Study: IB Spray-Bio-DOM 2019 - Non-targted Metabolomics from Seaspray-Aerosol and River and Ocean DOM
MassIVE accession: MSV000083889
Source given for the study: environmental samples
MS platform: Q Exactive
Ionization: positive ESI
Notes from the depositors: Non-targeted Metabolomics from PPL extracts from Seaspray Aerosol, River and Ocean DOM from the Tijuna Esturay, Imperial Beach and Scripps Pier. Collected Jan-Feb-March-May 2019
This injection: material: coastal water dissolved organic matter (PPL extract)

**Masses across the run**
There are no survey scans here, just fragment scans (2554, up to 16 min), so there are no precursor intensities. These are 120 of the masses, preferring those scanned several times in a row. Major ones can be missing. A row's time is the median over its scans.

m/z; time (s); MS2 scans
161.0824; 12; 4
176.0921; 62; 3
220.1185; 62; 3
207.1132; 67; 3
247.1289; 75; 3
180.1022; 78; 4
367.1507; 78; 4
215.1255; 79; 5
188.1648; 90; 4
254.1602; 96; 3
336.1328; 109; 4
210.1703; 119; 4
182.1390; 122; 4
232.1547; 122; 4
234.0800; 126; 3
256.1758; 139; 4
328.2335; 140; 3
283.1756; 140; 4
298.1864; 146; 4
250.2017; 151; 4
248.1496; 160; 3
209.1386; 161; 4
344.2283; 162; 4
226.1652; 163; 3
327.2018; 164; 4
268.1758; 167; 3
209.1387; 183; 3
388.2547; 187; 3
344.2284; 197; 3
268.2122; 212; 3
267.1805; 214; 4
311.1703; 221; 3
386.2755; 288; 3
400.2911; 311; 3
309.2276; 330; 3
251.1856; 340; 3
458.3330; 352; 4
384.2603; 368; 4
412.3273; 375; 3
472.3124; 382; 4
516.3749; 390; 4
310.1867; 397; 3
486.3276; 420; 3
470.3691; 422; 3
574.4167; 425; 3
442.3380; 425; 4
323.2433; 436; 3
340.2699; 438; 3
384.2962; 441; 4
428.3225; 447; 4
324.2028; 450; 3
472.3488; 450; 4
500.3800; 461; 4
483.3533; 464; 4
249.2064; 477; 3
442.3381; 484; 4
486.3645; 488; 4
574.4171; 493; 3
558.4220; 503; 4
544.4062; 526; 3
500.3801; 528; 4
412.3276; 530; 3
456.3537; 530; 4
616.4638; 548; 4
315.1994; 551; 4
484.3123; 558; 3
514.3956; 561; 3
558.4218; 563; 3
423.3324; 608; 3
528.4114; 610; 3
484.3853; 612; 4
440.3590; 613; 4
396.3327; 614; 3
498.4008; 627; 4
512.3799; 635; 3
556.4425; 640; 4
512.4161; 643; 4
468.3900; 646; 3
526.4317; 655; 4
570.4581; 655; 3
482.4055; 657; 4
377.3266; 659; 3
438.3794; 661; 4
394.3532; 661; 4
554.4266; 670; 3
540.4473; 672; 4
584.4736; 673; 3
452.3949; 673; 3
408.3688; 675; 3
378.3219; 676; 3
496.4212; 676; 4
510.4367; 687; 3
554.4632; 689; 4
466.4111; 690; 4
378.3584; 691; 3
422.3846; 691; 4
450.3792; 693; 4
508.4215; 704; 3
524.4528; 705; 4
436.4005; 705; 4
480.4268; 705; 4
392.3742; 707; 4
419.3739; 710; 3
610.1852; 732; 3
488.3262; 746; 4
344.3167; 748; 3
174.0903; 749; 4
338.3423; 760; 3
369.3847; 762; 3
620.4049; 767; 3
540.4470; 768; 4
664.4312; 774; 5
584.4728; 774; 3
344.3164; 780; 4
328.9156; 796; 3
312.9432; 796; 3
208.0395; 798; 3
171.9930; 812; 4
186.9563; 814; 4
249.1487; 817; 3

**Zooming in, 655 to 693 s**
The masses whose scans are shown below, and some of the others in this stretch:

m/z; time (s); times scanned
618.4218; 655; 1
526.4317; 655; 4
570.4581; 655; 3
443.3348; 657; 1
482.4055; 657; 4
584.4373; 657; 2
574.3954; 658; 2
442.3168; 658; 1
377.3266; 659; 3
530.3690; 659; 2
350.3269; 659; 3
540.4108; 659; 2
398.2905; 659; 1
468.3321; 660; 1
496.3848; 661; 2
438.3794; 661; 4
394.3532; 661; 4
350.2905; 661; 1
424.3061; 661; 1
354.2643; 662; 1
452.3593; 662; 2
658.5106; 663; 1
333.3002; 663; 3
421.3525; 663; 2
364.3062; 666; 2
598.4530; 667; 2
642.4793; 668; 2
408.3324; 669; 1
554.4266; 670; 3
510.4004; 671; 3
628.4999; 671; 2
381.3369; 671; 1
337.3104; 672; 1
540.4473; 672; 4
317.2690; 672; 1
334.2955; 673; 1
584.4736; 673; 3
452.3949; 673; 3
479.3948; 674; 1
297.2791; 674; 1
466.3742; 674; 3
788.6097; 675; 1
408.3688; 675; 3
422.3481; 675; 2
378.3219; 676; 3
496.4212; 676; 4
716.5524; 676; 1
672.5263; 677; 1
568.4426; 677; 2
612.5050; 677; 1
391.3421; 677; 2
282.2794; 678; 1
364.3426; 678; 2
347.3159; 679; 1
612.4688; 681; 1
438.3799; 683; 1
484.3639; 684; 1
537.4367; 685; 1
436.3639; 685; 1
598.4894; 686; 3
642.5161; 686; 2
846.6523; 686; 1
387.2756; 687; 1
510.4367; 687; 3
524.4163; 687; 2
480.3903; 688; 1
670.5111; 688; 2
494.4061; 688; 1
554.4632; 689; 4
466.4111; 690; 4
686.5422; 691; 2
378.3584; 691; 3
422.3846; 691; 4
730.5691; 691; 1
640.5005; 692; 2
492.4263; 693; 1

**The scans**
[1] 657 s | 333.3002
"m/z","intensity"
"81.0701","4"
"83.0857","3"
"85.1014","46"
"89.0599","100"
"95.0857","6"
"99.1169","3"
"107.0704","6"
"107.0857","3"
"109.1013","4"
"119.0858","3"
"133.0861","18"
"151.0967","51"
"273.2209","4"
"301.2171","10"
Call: Ion formula C19H41O4+; adduct and structure open. (p = 1.00). Likely class: Organooxygen compounds.
Annotated peaks:
- 85.1014 = C6H13+
- 95.0857 = C7H11+
- 107.0704 = C4H11O3+
- 151.0967 = C6H15O4+ (loss of C13H26)

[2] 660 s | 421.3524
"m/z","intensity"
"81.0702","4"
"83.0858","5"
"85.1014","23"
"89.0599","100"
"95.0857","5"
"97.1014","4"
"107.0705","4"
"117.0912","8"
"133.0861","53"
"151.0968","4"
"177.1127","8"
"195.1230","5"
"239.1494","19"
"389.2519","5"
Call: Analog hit: Laureth-5 | CCCCCCCCCCCCOCCOCCOCCOCCOCCO | [M+H]+ | delta +14.0157 | +CH2. That gives C23H48O6 ([M+H]+). Treat the relationship as a lead only.
Annotated peaks:
- 85.1014 = C6H13+
- 97.1014 = C7H13+
- 117.0912 = C6H13O2+
- 151.0968 = C6H15O4+
- 195.1230 = C8H19O5+
- 239.1494 = C10H23O6+ (loss of C13H26)

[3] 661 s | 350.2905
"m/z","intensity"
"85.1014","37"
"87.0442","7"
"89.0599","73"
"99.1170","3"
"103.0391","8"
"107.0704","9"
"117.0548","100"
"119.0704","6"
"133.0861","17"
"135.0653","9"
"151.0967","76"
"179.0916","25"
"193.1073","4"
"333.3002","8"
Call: Likely formula C18H36O5 ([M+NH4]+, ion C18H40NO5+). (p = 0.97).
Annotated peaks:
- 85.1014 = C6H13+
- 87.0442 = C4H7O2+
- 103.0391 = C4H7O3+
- 107.0704 = C4H11O3+
- 117.0548 = C5H9O3+
- 119.0704 = C5H11O3+
- 135.0653 = C5H11O4+
- 151.0967 = C6H15O4+ (loss of C12H25NO)
- 179.0916 = C7H15O5+ (loss of C11H25N)
Chance of each structure for C18H36O5 [M+NH4]+:
- 0.08 CCCCCCCCCCCOCCOCCOCC(=O)OC (in silico)
- 0.04 CCCCCCCCCCCOCCOCCOCCOC=O (in silico)
- 0.88 not listed

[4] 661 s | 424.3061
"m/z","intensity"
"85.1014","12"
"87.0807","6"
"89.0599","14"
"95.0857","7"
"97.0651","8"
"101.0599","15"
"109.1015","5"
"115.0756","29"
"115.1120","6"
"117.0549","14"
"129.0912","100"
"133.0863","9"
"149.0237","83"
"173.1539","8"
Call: Ion formula C24H42NO5+; adduct and structure open. (p = 0.91).
Annotated peaks:
- 85.1014 = C6H13+
- 87.0807 = C5H11O+
- 95.0857 = C7H11+
- 97.0651 = C6H9O+
- 101.0599 = C5H9O2+
- 109.1015 = C8H13+
- 115.0756 = C6H11O2+
- 115.1120 = C7H15O+
- 117.0549 = C5H9O3+
- 129.0912 = C7H13O2+
- 149.0237 = C8H5O3+
- 173.1539 = C10H21O2+

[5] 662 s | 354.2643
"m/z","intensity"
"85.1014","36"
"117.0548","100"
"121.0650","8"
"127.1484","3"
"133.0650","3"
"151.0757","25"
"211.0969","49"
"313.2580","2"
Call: Ion formula C20H36NO4+; adduct and structure open. (p = 1.00).
Annotated peaks:
- 85.1014 = C6H13+
- 117.0548 = C5H9O3+
- 121.0650 = C8H9O+
- 151.0757 = C9H11O2+
- 211.0969 = C11H15O4+ (loss of C9H21N)

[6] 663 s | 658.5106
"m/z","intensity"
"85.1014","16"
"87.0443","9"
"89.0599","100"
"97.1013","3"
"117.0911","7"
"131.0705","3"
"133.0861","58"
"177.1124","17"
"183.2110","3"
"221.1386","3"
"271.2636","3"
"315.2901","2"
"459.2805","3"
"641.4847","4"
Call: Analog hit: Polidocanol | CCCCCCCCCCCCOCCOCCOCCOCCOCCOCCOCCOCCOCCO | [M+NH4]+ | delta +58.0419 | +C3H6O. Ion C33H72NO11+, neutral C33H68O11. Treat the relationship as a lead only.
Annotated peaks:
- 85.1014 = C6H13+
- 87.0443 = C4H7O2+
- 89.0599 = C4H9O2+
- 97.1013 = C7H13+
- 117.0911 = C6H13O2+
- 131.0705 = C6H11O3+
- 177.1124 = C8H17O4+
- 221.1386 = C10H21O5+
- 271.2636 = C17H35O2+
- 315.2901 = C19H39O3+
- 641.4847 = C33H69O11+ (loss of NH3)

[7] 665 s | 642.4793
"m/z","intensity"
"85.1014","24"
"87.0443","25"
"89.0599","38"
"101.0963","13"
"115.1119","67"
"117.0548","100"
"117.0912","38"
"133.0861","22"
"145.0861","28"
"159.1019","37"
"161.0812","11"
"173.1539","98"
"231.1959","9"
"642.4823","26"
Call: Likely formula C32H64O11 ([M+NH4]+, ion C32H68NO11+). (p = 0.97).
Annotated peaks:
- 85.1014 = C6H13+
- 87.0443 = C4H7O2+
- 89.0599 = C4H9O2+
- 101.0963 = C6H13O+
- 115.1119 = C7H15O+
- 117.0548 = C5H9O3+
- 117.0912 = C6H13O2+
- 145.0861 = C7H13O3+
- 159.1019 = C8H15O3+
- 161.0812 = C7H13O4+
- 173.1539 = C10H21O2+
- 231.1959 = C13H27O3+
- 642.4823 = C32H68NO11+ precursor

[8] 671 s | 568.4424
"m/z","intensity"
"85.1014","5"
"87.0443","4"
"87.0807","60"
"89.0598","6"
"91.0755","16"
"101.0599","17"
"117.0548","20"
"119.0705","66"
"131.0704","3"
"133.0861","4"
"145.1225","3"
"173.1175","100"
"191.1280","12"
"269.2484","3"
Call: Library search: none. Candidate ion formulas, none certain: C29H62NO9+ 0.82. The first would be C29H58O9 as [M+NH4]+. If C29H62NO9+: fragment formulas: 191.1280 C9H19O4+, 173.1175 C9H17O3+, 119.0705 C5H11O3+, 117.0548 C5H9O3+, 101.0599 C5H9O2+, 91.0755 C4H11O2+, 89.0598 C4H9O2+, 87.0807 C5H11O+, 87.0443 C4H7O2+, 85.1014 C6H13+.

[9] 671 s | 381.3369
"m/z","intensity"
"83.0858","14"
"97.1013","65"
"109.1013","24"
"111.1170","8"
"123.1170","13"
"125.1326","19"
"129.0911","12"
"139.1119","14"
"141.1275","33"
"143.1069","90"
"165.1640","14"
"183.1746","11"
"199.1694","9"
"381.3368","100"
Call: Ion formula probably C24H45O3+. (p = 0.87).
Annotated peaks:
- 83.0858 = C6H11+
- 97.1013 = C7H13+
- 109.1013 = C8H13+
- 111.1170 = C8H15+
- 123.1170 = C9H15+
- 125.1326 = C9H17+
- 129.0911 = C7H13O2+
- 139.1119 = C9H15O+
- 141.1275 = C9H17O+
- 143.1069 = C8H15O2+
- 165.1640 = C12H21+
- 183.1746 = C12H23O+ (loss of C12H22O2)
- 199.1694 = C12H23O2+ (loss of C12H22O)
- 381.3368 = C24H45O3+ precursor

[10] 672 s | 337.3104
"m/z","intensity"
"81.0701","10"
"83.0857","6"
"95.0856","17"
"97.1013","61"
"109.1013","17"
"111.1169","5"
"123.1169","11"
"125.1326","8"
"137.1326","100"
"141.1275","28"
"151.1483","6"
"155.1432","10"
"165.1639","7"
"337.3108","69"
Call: Ion formula C22H41O2+; adduct and structure open. (p = 0.95).
Annotated peaks:
- 81.0701 = C6H9+
- 83.0857 = C6H11+
- 95.0856 = C7H11+
- 97.1013 = C7H13+
- 109.1013 = C8H13+
- 111.1169 = C8H15+
- 123.1169 = C9H15+
- 125.1326 = C9H17+
- 137.1326 = C10H17+
- 141.1275 = C9H17O+ (loss of C13H24O)
- 151.1483 = C11H19+ (loss of C11H22O2)
- 155.1432 = C10H19O+ (loss of C12H22O)
- 165.1639 = C12H21+ (loss of C10H20O2)
- 337.3108 = C22H41O2+ precursor

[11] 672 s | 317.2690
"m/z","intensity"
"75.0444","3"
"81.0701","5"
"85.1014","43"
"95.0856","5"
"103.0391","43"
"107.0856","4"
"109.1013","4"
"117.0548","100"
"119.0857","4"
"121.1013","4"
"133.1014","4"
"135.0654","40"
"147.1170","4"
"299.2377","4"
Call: Likely formula C18H36O4 ([M+H]+, ion C18H37O4+). (p = 0.97).
Annotated peaks:
- 81.0701 = C6H9+
- 85.1014 = C6H13+
- 95.0856 = C7H11+
- 103.0391 = C4H7O3+
- 109.1013 = C8H13+
- 117.0548 = C5H9O3+
- 135.0654 = C5H11O4+ (loss of C13H26)

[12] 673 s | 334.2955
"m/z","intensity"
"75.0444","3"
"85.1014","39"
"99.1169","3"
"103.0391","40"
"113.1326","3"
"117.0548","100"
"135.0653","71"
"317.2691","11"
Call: Appears at about the same time as scan 11, and together they fit one molecule, C18H36O4, as [M+H]+ there and [M+NH4]+ here. The ion is then C18H40NO4+.
Annotated peaks:
- 85.1014 = C6H13+
- 103.0391 = C4H7O3+
- 117.0548 = C5H9O3+
- 135.0653 = C5H11O4+ (loss of C13H29N)
- 317.2691 = C18H37O4+ (loss of NH3)
Chance of each structure for C18H36O4 [M+NH4]+:
- 0.42 methyl 2-(2-tridecoxyethoxy)acetate, CCCCCCCCCCCCCOCCOCC(=O)OC
- 0.58 not listed

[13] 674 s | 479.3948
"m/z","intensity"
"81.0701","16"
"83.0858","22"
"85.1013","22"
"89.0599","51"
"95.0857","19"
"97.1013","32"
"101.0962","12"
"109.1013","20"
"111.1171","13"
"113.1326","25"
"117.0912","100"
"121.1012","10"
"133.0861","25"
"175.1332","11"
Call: Likely formula C26H54O7 ([M+H]+, ion C26H55O7+). (p = 0.95).
Annotated peaks:
- 81.0701 = C6H9+
- 83.0858 = C6H11+
- 85.1013 = C6H13+
- 95.0857 = C7H11+
- 97.1013 = C7H13+
- 101.0962 = C6H13O+
- 109.1013 = C8H13+
- 111.1171 = C8H15+
- 113.1326 = C8H17+
- 117.0912 = C6H13O2+
- 121.1012 = C9H13+
- 175.1332 = C9H19O3+
Chance of each structure for C26H54O7 [M+H]+:
- 0.18 CCCCCCCCOC(C)COC(C)COC(C)COC(C)COC(C)COC(C)CO
- 0.09 CCCCCCCCOCC(C)OCC(C)OCC(C)OCC(C)OCC(C)OCC(C)O (in silico)
- 0.73 not listed

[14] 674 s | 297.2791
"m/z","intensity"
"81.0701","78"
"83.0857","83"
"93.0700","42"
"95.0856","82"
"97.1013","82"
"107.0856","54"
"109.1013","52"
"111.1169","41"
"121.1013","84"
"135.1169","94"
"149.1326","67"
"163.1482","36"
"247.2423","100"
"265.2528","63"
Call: Likely formula C19H36O2 ([M+H]+, ion C19H37O2+). (p = 0.84). Likely class: Fatty Acyls.
Annotated peaks:
- 81.0701 = C6H9+
- 83.0857 = C6H11+
- 93.0700 = C7H9+
- 95.0856 = C7H11+
- 97.1013 = C7H13+
- 107.0856 = C8H11+
- 109.1013 = C8H13+ (loss of C11H24O2)
- 111.1169 = C8H15+ (loss of C11H22O2)
- 121.1013 = C9H13+
- 135.1169 = C10H15+
- 149.1326 = C11H17+
- 163.1482 = C12H19+
- 247.2423 = C18H31+
- 265.2528 = C18H33O+ (loss of CH4O)

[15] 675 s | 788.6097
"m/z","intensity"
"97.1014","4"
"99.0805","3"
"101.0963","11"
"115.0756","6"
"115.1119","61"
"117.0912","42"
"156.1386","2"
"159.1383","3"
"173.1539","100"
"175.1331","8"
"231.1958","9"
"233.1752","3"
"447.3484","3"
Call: Likely formula C40H82O13 ([M+NH4]+, ion C40H86NO13+). (p = 0.88). Likely class: Organooxygen compounds.
Annotated peaks:
- 97.1014 = C7H13+
- 101.0963 = C6H13O+
- 115.0756 = C6H11O2+
- 115.1119 = C7H15O+
- 117.0912 = C6H13O2+
- 173.1539 = C10H21O2+
- 175.1331 = C9H19O3+
- 231.1958 = C13H27O3+
Chance of each structure for C40H82O13 [M+NH4]+:
- 0.49 CCCCOCC(C)OCC(C)OCC(C)OCC(C)OCC(C)OCC(C)OCC(C)OCC(C)OCC(C)OCC(C)OCC(C)OCC(C)O
- 0.15 CCCCOC(C)COC(C)COC(C)COC(C)COC(C)COC(C)COC(C)COC(C)COC(C)COC(C)COC(C)COC(C)CO
- 0.36 not listed

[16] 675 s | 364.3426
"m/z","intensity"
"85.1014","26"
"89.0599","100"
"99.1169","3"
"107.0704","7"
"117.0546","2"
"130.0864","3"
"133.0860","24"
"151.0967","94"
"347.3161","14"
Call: [M+NH4]+ of C20H42O4; a weak lead is 2-[2-(2-tetradecoxyethoxy)ethoxy]ethanol, CCCCCCCCCCCCCCOCCOCCOCCO or something close to it. (p = 0.53). Likely class: Organooxygen compounds.
Annotated peaks:
- 85.1014 = C6H13+
- 107.0704 = C4H11O3+
- 151.0967 = C6H15O4+
- 347.3161 = C20H43O4+ (loss of NH3)
Chance of each structure for C20H42O4 [M+NH4]+:
- 0.45 2-[2-(2-tetradecoxyethoxy)ethoxy]ethanol, CCCCCCCCCCCCCCOCCOCCOCCO
- 0.55 not listed

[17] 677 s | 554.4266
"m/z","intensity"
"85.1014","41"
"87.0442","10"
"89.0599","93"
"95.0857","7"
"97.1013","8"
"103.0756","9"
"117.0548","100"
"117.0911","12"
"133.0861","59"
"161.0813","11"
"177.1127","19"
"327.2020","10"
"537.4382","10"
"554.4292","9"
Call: [M+NH4]+ of C28H56O9; a weak lead is CCCCCCCCCCCCCOCCOCCOCCOCCOCCOCCOCC(=O)OC or something close to it. (p = 0.61).
Annotated peaks:
- 85.1014 = C6H13+
- 87.0442 = C4H7O2+
- 89.0599 = C4H9O2+
- 95.0857 = C7H11+
- 97.1013 = C7H13+
- 103.0756 = C5H11O2+
- 117.0548 = C5H9O3+
- 117.0911 = C6H13O2+
- 161.0813 = C7H13O4+
- 177.1127 = C8H17O4+
- 327.2020 = C14H31O8+
- 554.4292 = C28H60NO9+ precursor

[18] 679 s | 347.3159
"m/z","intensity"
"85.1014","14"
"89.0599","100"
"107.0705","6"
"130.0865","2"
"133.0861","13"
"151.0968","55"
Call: Elutes with scan 16, and together they fit one molecule, C20H42O4, as [M+NH4]+ there and [M+H]+ here. [M+H]+ of C20H42O4; probably 2-[2-(2-tetradecoxyethoxy)ethoxy]ethanol, CCCCCCCCCCCCCCOCCOCCOCCO or a near isomer. (p = 0.72). Likely class: Organooxygen compounds.
Annotated peaks:
- 85.1014 = C6H13+
- 107.0705 = C4H11O3+
- 151.0968 = C6H15O4+ (loss of C14H28)

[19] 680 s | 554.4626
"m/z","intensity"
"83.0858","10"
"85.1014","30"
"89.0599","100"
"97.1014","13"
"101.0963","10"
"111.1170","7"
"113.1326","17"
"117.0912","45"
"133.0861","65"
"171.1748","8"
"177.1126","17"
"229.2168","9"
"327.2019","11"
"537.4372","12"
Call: [M+NH4]+ of C29H60O8; a weak lead is CCCCCCCCCCCCCCCOCCOCCOCCOCCOCCOCCOCCO or something close to it. (p = 0.51).
Annotated peaks:
- 83.0858 = C6H11+
- 85.1014 = C6H13+
- 97.1014 = C7H13+
- 101.0963 = C6H13O+
- 111.1170 = C8H15+
- 113.1326 = C8H17+
- 117.0912 = C6H13O2+
- 171.1748 = C11H23O+
- 229.2168 = C14H29O2+
- 327.2019 = C14H31O8+
- 537.4372 = C29H61O8+ (loss of NH3)

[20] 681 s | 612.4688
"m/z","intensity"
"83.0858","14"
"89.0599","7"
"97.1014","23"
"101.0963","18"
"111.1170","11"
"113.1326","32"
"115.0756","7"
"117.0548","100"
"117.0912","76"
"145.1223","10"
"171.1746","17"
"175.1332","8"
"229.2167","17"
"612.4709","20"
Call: Likely formula C31H62O10 ([M+NH4]+, ion C31H66NO10+). (p = 0.92).
Annotated peaks:
- 83.0858 = C6H11+
- 89.0599 = C4H9O2+
- 97.1014 = C7H13+
- 101.0963 = C6H13O+
- 111.1170 = C8H15+
- 113.1326 = C8H17+
- 115.0756 = C6H11O2+
- 117.0548 = C5H9O3+
- 117.0912 = C6H13O2+
- 145.1223 = C8H17O2+
- 171.1746 = C11H23O+
- 175.1332 = C9H19O3+
- 229.2167 = C14H29O2+
- 612.4709 = C31H66NO10+ precursor

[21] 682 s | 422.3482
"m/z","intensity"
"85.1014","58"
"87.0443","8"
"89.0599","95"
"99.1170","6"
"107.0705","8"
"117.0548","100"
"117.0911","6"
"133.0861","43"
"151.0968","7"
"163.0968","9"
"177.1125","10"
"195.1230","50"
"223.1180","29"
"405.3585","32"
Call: Likely formula C22H44O6 ([M+NH4]+, ion C22H48NO6+). (p = 0.79).
Annotated peaks:
- 85.1014 = C6H13+
- 87.0443 = C4H7O2+
- 99.1170 = C7H15+
- 107.0705 = C4H11O3+
- 117.0548 = C5H9O3+
- 117.0911 = C6H13O2+
- 151.0968 = C6H15O4+
- 163.0968 = C7H15O4+
- 195.1230 = C8H19O5+
- 223.1180 = C9H19O6+ (loss of C13H29N)
Chance of each structure for C22H44O6 [M+NH4]+:
- 0.07 methyl 2-[2-[2-(2-tridecoxyethoxy)ethoxy]ethoxy]acetate, CCCCCCCCCCCCCOCCOCCOCCOCC(=O)OC
- 0.05 methyl 3-[2-[2-(2-dodecoxyethoxy)ethoxy]ethoxy]propanoate, CCCCCCCCCCCCOCCOCCOCCOCCC(=O)OC
- 0.88 not listed

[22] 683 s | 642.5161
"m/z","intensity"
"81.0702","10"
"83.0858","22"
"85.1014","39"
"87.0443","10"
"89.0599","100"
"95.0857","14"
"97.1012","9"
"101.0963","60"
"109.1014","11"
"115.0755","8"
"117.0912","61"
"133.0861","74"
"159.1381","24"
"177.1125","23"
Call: Likely formula C33H68O10 ([M+NH4]+, ion C33H72NO10+). (p = 0.94). Likely class: Organooxygen compounds.
Annotated peaks:
- 81.0702 = C6H9+
- 83.0858 = C6H11+
- 85.1014 = C6H13+
- 87.0443 = C4H7O2+
- 89.0599 = C4H9O2+
- 95.0857 = C7H11+
- 97.1012 = C7H13+
- 101.0963 = C6H13O+
- 109.1014 = C8H13+
- 115.0755 = C6H11O2+
- 117.0912 = C6H13O2+
- 159.1381 = C9H19O2+
- 177.1125 = C8H17O4+
Chance of each structure for C33H68O10 [M+NH4]+:
- 0.48 CCCCCCCCCCCCCCCOCCOCCOCCOCCOCCOCCOCCOCCOCCO
- 0.52 not listed

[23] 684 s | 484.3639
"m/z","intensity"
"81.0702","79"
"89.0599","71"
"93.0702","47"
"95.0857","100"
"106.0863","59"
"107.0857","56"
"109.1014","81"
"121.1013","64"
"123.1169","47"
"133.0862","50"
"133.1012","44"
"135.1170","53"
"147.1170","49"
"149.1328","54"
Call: Ion formula C27H50NO6+; adduct and structure open. (p = 0.97).
Annotated peaks:
- 81.0702 = C6H9+
- 93.0702 = C7H9+
- 95.0857 = C7H11+
- 107.0857 = C8H11+
- 109.1014 = C8H13+
- 121.1013 = C9H13+
- 123.1169 = C9H15+
- 135.1170 = C10H15+
- 147.1170 = C11H15+
- 149.1328 = C11H17+

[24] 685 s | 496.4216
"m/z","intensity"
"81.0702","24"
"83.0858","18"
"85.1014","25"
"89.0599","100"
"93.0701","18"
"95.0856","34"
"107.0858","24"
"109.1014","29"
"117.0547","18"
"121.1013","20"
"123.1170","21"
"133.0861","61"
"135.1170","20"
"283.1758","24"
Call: Elutes with scan 13, and together they fit one molecule, C26H54O7, as [M+H]+ there and [M+NH4]+ here. That would make the ion C26H58NO7+.
Annotated peaks:
- 81.0702 = C6H9+
- 83.0858 = C6H11+
- 85.1014 = C6H13+
- 93.0701 = C7H9+
- 95.0856 = C7H11+
- 107.0858 = C8H11+
- 109.1014 = C8H13+
- 117.0547 = C5H9O3+
- 121.1013 = C9H13+
- 123.1170 = C9H15+
- 135.1170 = C10H15+
- 283.1758 = C12H27O7+
Chance of each structure for C26H54O7 [M+NH4]+:
- 0.11 CCCCCCCCOCC(C)OCC(C)OCC(C)OCC(C)OCC(C)OCC(C)O (in silico)
- 0.05 CCCCCCCCOC(C)COC(C)COC(C)COC(C)COC(C)COC(C)CO
- 0.84 not listed

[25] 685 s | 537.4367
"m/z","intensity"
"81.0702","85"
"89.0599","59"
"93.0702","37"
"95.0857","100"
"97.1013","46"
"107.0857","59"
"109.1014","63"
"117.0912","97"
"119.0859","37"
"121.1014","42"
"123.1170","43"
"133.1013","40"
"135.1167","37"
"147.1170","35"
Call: Comes out with scan 19, and the two masses fit one molecule, C29H60O8, as [M+NH4]+ there and [M+H]+ here. So this ion is probably C29H61O8+.
Annotated peaks:
- 81.0702 = C6H9+
- 93.0702 = C7H9+
- 95.0857 = C7H11+
- 97.1013 = C7H13+
- 107.0857 = C8H11+
- 109.1014 = C8H13+
- 117.0912 = C6H13O2+
- 119.0859 = C9H11+
- 121.1014 = C9H13+
- 123.1170 = C9H15+
- 135.1167 = C10H15+
- 147.1170 = C11H15+

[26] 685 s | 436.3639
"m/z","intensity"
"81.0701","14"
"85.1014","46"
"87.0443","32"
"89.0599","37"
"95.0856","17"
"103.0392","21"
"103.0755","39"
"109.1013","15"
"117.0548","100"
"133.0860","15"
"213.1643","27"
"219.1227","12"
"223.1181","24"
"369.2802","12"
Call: Likely formula C23H46O6 ([M+NH4]+, ion C23H50NO6+). A better scan would help confirm this. (p = 0.87).
Annotated peaks:
- 81.0701 = C6H9+
- 85.1014 = C6H13+
- 87.0443 = C4H7O2+
- 95.0856 = C7H11+
- 103.0392 = C4H7O3+
- 103.0755 = C5H11O2+
- 109.1013 = C8H13+
- 117.0548 = C5H9O3+
- 213.1643 = C16H21+
- 219.1227 = C10H19O5+
- 223.1181 = C9H19O6+
Chance of each structure for C23H46O6 [M+NH4]+:
- 0.36 2-[2-[2-(2-pentadecoxyethoxy)ethoxy]ethoxy]acetic acid, CCCCCCCCCCCCCCCOCCOCCOCCOCC(=O)O
- 0.64 not listed

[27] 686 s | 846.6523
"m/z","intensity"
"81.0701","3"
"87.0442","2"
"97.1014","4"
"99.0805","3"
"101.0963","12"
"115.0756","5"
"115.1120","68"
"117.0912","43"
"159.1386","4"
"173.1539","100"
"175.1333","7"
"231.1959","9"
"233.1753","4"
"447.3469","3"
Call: Likely formula C43H88O14 ([M+NH4]+, ion C43H92NO14+). (p = 0.83). Likely class: Organooxygen compounds.
Annotated peaks:
- 97.1014 = C7H13+
- 101.0963 = C6H13O+
- 115.0756 = C6H11O2+
- 115.1120 = C7H15O+
- 117.0912 = C6H13O2+
- 173.1539 = C10H21O2+
- 175.1333 = C9H19O3+
- 231.1959 = C13H27O3+
Chance of each structure for C43H88O14 [M+NH4]+:
- 0.17 CCCCOCC(C)OCC(C)OCC(C)OCC(C)OCC(C)OCC(C)OCC(C)OCC(C)OCC(C)OCC(C)OCC(C)OCC(C)OCC(C)O (in silico)
- 0.09 CCCCOC(C)COC(C)COC(C)COC(C)COC(C)COC(C)COC(C)COC(C)COC(C)COC(C)COC(C)COC(C)COC(C)CO
- 0.74 not listed

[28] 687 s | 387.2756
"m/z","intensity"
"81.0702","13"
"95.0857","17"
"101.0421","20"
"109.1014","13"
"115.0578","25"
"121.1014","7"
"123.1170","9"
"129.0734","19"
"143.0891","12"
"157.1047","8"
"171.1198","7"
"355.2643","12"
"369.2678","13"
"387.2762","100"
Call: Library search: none. Candidate ion formulas, none certain: C22H43OS2+ 0.49. Low-mass fragments fit 123.1170 C9H15+, 121.1014 C9H13+, 109.1014 C8H13+, 95.0857 C7H11+, 81.0702 C6H9+.

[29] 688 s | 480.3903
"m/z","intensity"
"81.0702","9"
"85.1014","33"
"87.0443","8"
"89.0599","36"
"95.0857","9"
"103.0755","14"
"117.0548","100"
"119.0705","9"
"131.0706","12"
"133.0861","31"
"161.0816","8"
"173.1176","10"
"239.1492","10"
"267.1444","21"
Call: Likely formula C25H50O7 ([M+NH4]+, ion C25H54NO7+). (p = 0.92).
Annotated peaks:
- 81.0702 = C6H9+
- 85.1014 = C6H13+
- 87.0443 = C4H7O2+
- 95.0857 = C7H11+
- 103.0755 = C5H11O2+
- 117.0548 = C5H9O3+
- 119.0705 = C5H11O3+
- 131.0706 = C6H11O3+
- 161.0816 = C7H13O4+
- 173.1176 = C9H17O3+
- 239.1492 = C10H23O6+
- 267.1444 = C11H23O7+

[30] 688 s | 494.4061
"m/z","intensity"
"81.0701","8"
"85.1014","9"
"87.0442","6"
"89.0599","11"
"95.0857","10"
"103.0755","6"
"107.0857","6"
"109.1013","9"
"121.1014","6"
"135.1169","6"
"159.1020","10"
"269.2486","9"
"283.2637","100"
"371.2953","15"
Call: Ion formula C26H56NO7+; adduct and structure open. A better scan would help confirm this. Much of the strong signal is not assigned to this ion.

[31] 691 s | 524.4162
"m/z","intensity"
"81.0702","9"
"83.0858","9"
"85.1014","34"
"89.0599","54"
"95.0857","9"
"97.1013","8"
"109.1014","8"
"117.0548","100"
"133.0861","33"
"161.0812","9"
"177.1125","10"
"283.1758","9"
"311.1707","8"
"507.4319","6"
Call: Likely formula C27H54O8 ([M+NH4]+, ion C27H58NO8+). (p = 0.95).
Annotated peaks:
- 81.0702 = C6H9+
- 83.0858 = C6H11+
- 85.1014 = C6H13+
- 95.0857 = C7H11+
- 97.1013 = C7H13+
- 109.1014 = C8H13+
- 117.0548 = C5H9O3+
- 161.0812 = C7H13O4+
- 283.1758 = C12H27O7+
- 311.1707 = C13H27O8+
Chance of each structure for C27H54O8 [M+NH4]+:
- 0.21 CCCCCCCCCCCCCCOCCOCCOCCOCCOCCOCC(=O)OC (in silico)
- 0.79 not listed

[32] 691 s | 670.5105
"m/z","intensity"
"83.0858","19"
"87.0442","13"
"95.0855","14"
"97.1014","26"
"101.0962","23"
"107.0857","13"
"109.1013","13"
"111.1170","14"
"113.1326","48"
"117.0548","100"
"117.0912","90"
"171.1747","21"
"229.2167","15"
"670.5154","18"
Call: Likely formula C34H68O11 ([M+NH4]+, ion C34H72NO11+). (p = 0.82).
Annotated peaks:
- 83.0858 = C6H11+
- 87.0442 = C4H7O2+
- 95.0855 = C7H11+
- 97.1014 = C7H13+
- 101.0962 = C6H13O+
- 107.0857 = C8H11+
- 109.1013 = C8H13+
- 111.1170 = C8H15+
- 113.1326 = C8H17+
- 117.0548 = C5H9O3+
- 117.0912 = C6H13O2+
- 171.1747 = C11H23O+
- 229.2167 = C14H29O2+
- 670.5154 = C34H72NO11+ precursor

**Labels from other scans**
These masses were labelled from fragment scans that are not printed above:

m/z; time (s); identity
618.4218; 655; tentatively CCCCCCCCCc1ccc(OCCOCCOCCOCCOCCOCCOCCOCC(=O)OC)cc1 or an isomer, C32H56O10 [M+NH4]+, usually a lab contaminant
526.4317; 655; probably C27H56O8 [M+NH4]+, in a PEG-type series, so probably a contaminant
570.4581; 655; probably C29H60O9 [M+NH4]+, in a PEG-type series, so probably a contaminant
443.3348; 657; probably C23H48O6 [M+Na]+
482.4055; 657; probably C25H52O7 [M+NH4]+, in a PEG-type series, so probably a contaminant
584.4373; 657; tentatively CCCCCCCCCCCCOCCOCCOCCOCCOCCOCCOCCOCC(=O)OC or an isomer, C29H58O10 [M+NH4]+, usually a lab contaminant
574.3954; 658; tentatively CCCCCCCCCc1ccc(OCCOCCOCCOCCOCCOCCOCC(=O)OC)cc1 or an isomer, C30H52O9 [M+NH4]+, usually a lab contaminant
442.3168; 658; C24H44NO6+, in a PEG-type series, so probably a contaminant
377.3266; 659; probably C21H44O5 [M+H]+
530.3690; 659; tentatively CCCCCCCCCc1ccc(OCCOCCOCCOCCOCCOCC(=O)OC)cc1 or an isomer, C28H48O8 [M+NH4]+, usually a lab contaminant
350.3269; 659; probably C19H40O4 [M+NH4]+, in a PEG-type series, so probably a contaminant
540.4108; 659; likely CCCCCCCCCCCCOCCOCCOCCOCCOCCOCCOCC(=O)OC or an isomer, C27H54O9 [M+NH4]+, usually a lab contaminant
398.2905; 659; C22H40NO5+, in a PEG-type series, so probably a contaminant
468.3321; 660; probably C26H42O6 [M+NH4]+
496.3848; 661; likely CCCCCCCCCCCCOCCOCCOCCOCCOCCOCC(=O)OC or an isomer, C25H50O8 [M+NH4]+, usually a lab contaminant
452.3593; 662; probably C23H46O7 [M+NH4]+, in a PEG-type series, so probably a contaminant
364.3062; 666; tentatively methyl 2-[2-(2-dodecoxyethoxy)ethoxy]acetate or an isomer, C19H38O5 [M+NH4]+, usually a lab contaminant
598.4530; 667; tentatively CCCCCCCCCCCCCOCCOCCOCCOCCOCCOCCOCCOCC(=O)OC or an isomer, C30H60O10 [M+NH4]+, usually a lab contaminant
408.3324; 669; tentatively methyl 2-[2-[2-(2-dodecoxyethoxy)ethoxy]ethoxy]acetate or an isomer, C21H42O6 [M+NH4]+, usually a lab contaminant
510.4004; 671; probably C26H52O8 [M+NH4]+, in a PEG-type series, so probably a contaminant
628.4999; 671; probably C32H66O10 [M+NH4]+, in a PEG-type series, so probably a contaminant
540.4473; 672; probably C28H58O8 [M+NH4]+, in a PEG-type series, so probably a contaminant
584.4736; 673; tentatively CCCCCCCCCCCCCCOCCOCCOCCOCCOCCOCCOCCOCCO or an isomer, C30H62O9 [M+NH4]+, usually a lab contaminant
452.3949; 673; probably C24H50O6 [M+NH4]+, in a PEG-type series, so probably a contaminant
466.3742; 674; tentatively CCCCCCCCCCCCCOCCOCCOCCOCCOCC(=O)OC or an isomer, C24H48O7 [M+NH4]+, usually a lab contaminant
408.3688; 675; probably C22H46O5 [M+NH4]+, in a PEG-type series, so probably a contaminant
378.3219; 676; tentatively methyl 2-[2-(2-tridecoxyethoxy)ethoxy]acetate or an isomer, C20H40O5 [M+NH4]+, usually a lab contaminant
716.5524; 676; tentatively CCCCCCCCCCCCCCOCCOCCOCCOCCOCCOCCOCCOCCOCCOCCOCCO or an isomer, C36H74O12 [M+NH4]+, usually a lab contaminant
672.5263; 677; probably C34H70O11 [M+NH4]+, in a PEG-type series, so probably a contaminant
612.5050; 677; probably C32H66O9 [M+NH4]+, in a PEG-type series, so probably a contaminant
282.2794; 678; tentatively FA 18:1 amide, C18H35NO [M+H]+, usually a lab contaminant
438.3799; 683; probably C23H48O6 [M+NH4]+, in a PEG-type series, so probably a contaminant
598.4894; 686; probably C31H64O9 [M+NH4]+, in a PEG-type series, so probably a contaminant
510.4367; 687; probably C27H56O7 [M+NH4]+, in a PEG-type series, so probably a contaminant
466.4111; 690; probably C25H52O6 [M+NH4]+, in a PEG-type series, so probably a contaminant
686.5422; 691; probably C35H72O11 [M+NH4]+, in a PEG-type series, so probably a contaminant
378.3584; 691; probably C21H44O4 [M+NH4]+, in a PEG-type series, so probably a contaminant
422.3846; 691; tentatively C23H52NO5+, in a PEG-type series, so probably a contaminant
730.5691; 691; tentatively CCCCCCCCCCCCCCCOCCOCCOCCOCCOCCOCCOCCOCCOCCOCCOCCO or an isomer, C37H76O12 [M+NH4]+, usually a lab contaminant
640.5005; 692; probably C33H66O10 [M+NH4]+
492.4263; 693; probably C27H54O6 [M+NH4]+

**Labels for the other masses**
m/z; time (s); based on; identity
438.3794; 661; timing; probably [M+NH4]+ of the molecule that gives 421.3525 (C23H48O6)
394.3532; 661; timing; probably [M+NH4]+ of the molecule that gives 377.3266 (C21H44O5)
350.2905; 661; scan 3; probably C18H36O5 [M+NH4]+, in a PEG-type series, so probably a contaminant
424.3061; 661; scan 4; C24H42NO5+
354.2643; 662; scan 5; C20H36NO4+, in a PEG-type series, so probably a contaminant
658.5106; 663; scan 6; probably C33H68O11 [M+NH4]+
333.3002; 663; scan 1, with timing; probably [M+H]+ of the molecule that gives 350.3269 (C19H40O4), in a PEG-type series, so probably a contaminant
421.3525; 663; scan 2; probably C23H48O6 [M+H]+
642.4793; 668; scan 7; probably C32H64O11 [M+NH4]+, in a PEG-type series, so probably a contaminant
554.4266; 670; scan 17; tentatively CCCCCCCCCCCCCOCCOCCOCCOCCOCCOCCOCC(=O)OC or an isomer, C28H56O9 [M+NH4]+, usually a lab contaminant
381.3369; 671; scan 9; tentatively C24H45O3+
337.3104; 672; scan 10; C22H41O2+
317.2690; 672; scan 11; probably C18H36O4 [M+H]+
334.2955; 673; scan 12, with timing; probably [M+NH4]+ of the molecule that gives 317.2690 (C18H36O4)
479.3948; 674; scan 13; probably C26H54O7 [M+H]+
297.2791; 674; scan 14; probably C19H36O2 [M+H]+
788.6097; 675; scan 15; probably C40H82O13 [M+NH4]+
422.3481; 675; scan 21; probably C22H44O6 [M+NH4]+, in a PEG-type series, so probably a contaminant
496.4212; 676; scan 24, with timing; probably [M+NH4]+ of the molecule that gives 479.3948 (C26H54O7)
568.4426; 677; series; probably a PEG-type polymer or detergent, in a series with steps of C2H4O
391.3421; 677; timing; probably [M+H]+ of the molecule that gives 408.3688 (C22H46O5), in a PEG-type series, so probably a contaminant
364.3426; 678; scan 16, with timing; probably [M+NH4]+ of the molecule that gives 347.3159 (likely 2-[2-(2-tetradecoxyethoxy)ethoxy]ethanol or an isomer), usually a lab contaminant
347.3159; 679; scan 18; likely 2-[2-(2-tetradecoxyethoxy)ethoxy]ethanol or an isomer, C20H42O4 [M+H]+, usually a lab contaminant
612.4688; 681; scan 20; probably C31H62O10 [M+NH4]+, in a PEG-type series, so probably a contaminant
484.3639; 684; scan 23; C27H50NO6+
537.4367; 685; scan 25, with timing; probably [M+H]+ of the molecule that gives 554.4632 (tentatively CCCCCCCCCCCCCCCOCCOCCOCCOCCOCCOCCOCCO or an isomer), usually a lab contaminant
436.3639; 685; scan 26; probably C23H46O6 [M+NH4]+, in a PEG-type series, so probably a contaminant
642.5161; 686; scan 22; probably C33H68O10 [M+NH4]+, in a PEG-type series, so probably a contaminant
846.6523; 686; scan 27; probably C43H88O14 [M+NH4]+
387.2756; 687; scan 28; unassigned
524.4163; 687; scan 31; probably C27H54O8 [M+NH4]+, in a PEG-type series, so probably a contaminant
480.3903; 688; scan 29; probably C25H50O7 [M+NH4]+, in a PEG-type series, so probably a contaminant
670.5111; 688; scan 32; probably C34H68O11 [M+NH4]+, in a PEG-type series, so probably a contaminant
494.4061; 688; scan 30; probably C26H56NO7+ (the spectrum may be mixed), in a PEG-type series, so probably a contaminant
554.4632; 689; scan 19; tentatively CCCCCCCCCCCCCCCOCCOCCOCCOCCOCCOCCOCCO or an isomer, C29H60O8 [M+NH4]+, usually a lab contaminant

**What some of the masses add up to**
- At 659 s, 2 masses probably come from one molecule, C21H44O5: 377.3266 [M+H]+ and 394.3532 [M+NH4]+.
- At 659 s, 2 masses probably come from one molecule, C19H40O4, in a PEG-type series, so probably a contaminant: 350.3269 [M+NH4]+ and 333.3002 [M+H]+.
- At 663 s, 2 masses probably come from one molecule, C23H48O6: 421.3525 [M+H]+ and 438.3794 [M+NH4]+.
- At 672 s, 2 masses probably come from one molecule, C18H36O4: 317.2690 [M+H]+ and 334.2955 [M+NH4]+.
- At 674 s, 2 masses probably come from one molecule, C26H54O7: 479.3948 [M+H]+ and 496.4212 [M+NH4]+.
- At 675 s, 2 masses probably come from one molecule, C22H46O5, in a PEG-type series, so probably a contaminant: 408.3688 [M+NH4]+ and 391.3421 [M+H]+.
- At 679 s, 2 masses probably come from one molecule, likely 2-[2-(2-tetradecoxyethoxy)ethoxy]ethanol or an isomer (C20H42O4), usually a lab contaminant: 347.3159 [M+H]+ and 364.3426 [M+NH4]+.
- At 689 s, 2 masses probably come from one molecule, tentatively CCCCCCCCCCCCCCCOCCOCCOCCOCCOCCOCCOCCO or an isomer (C29H60O8), usually a lab contaminant: 554.4632 [M+NH4]+ and 537.4367 [M+H]+.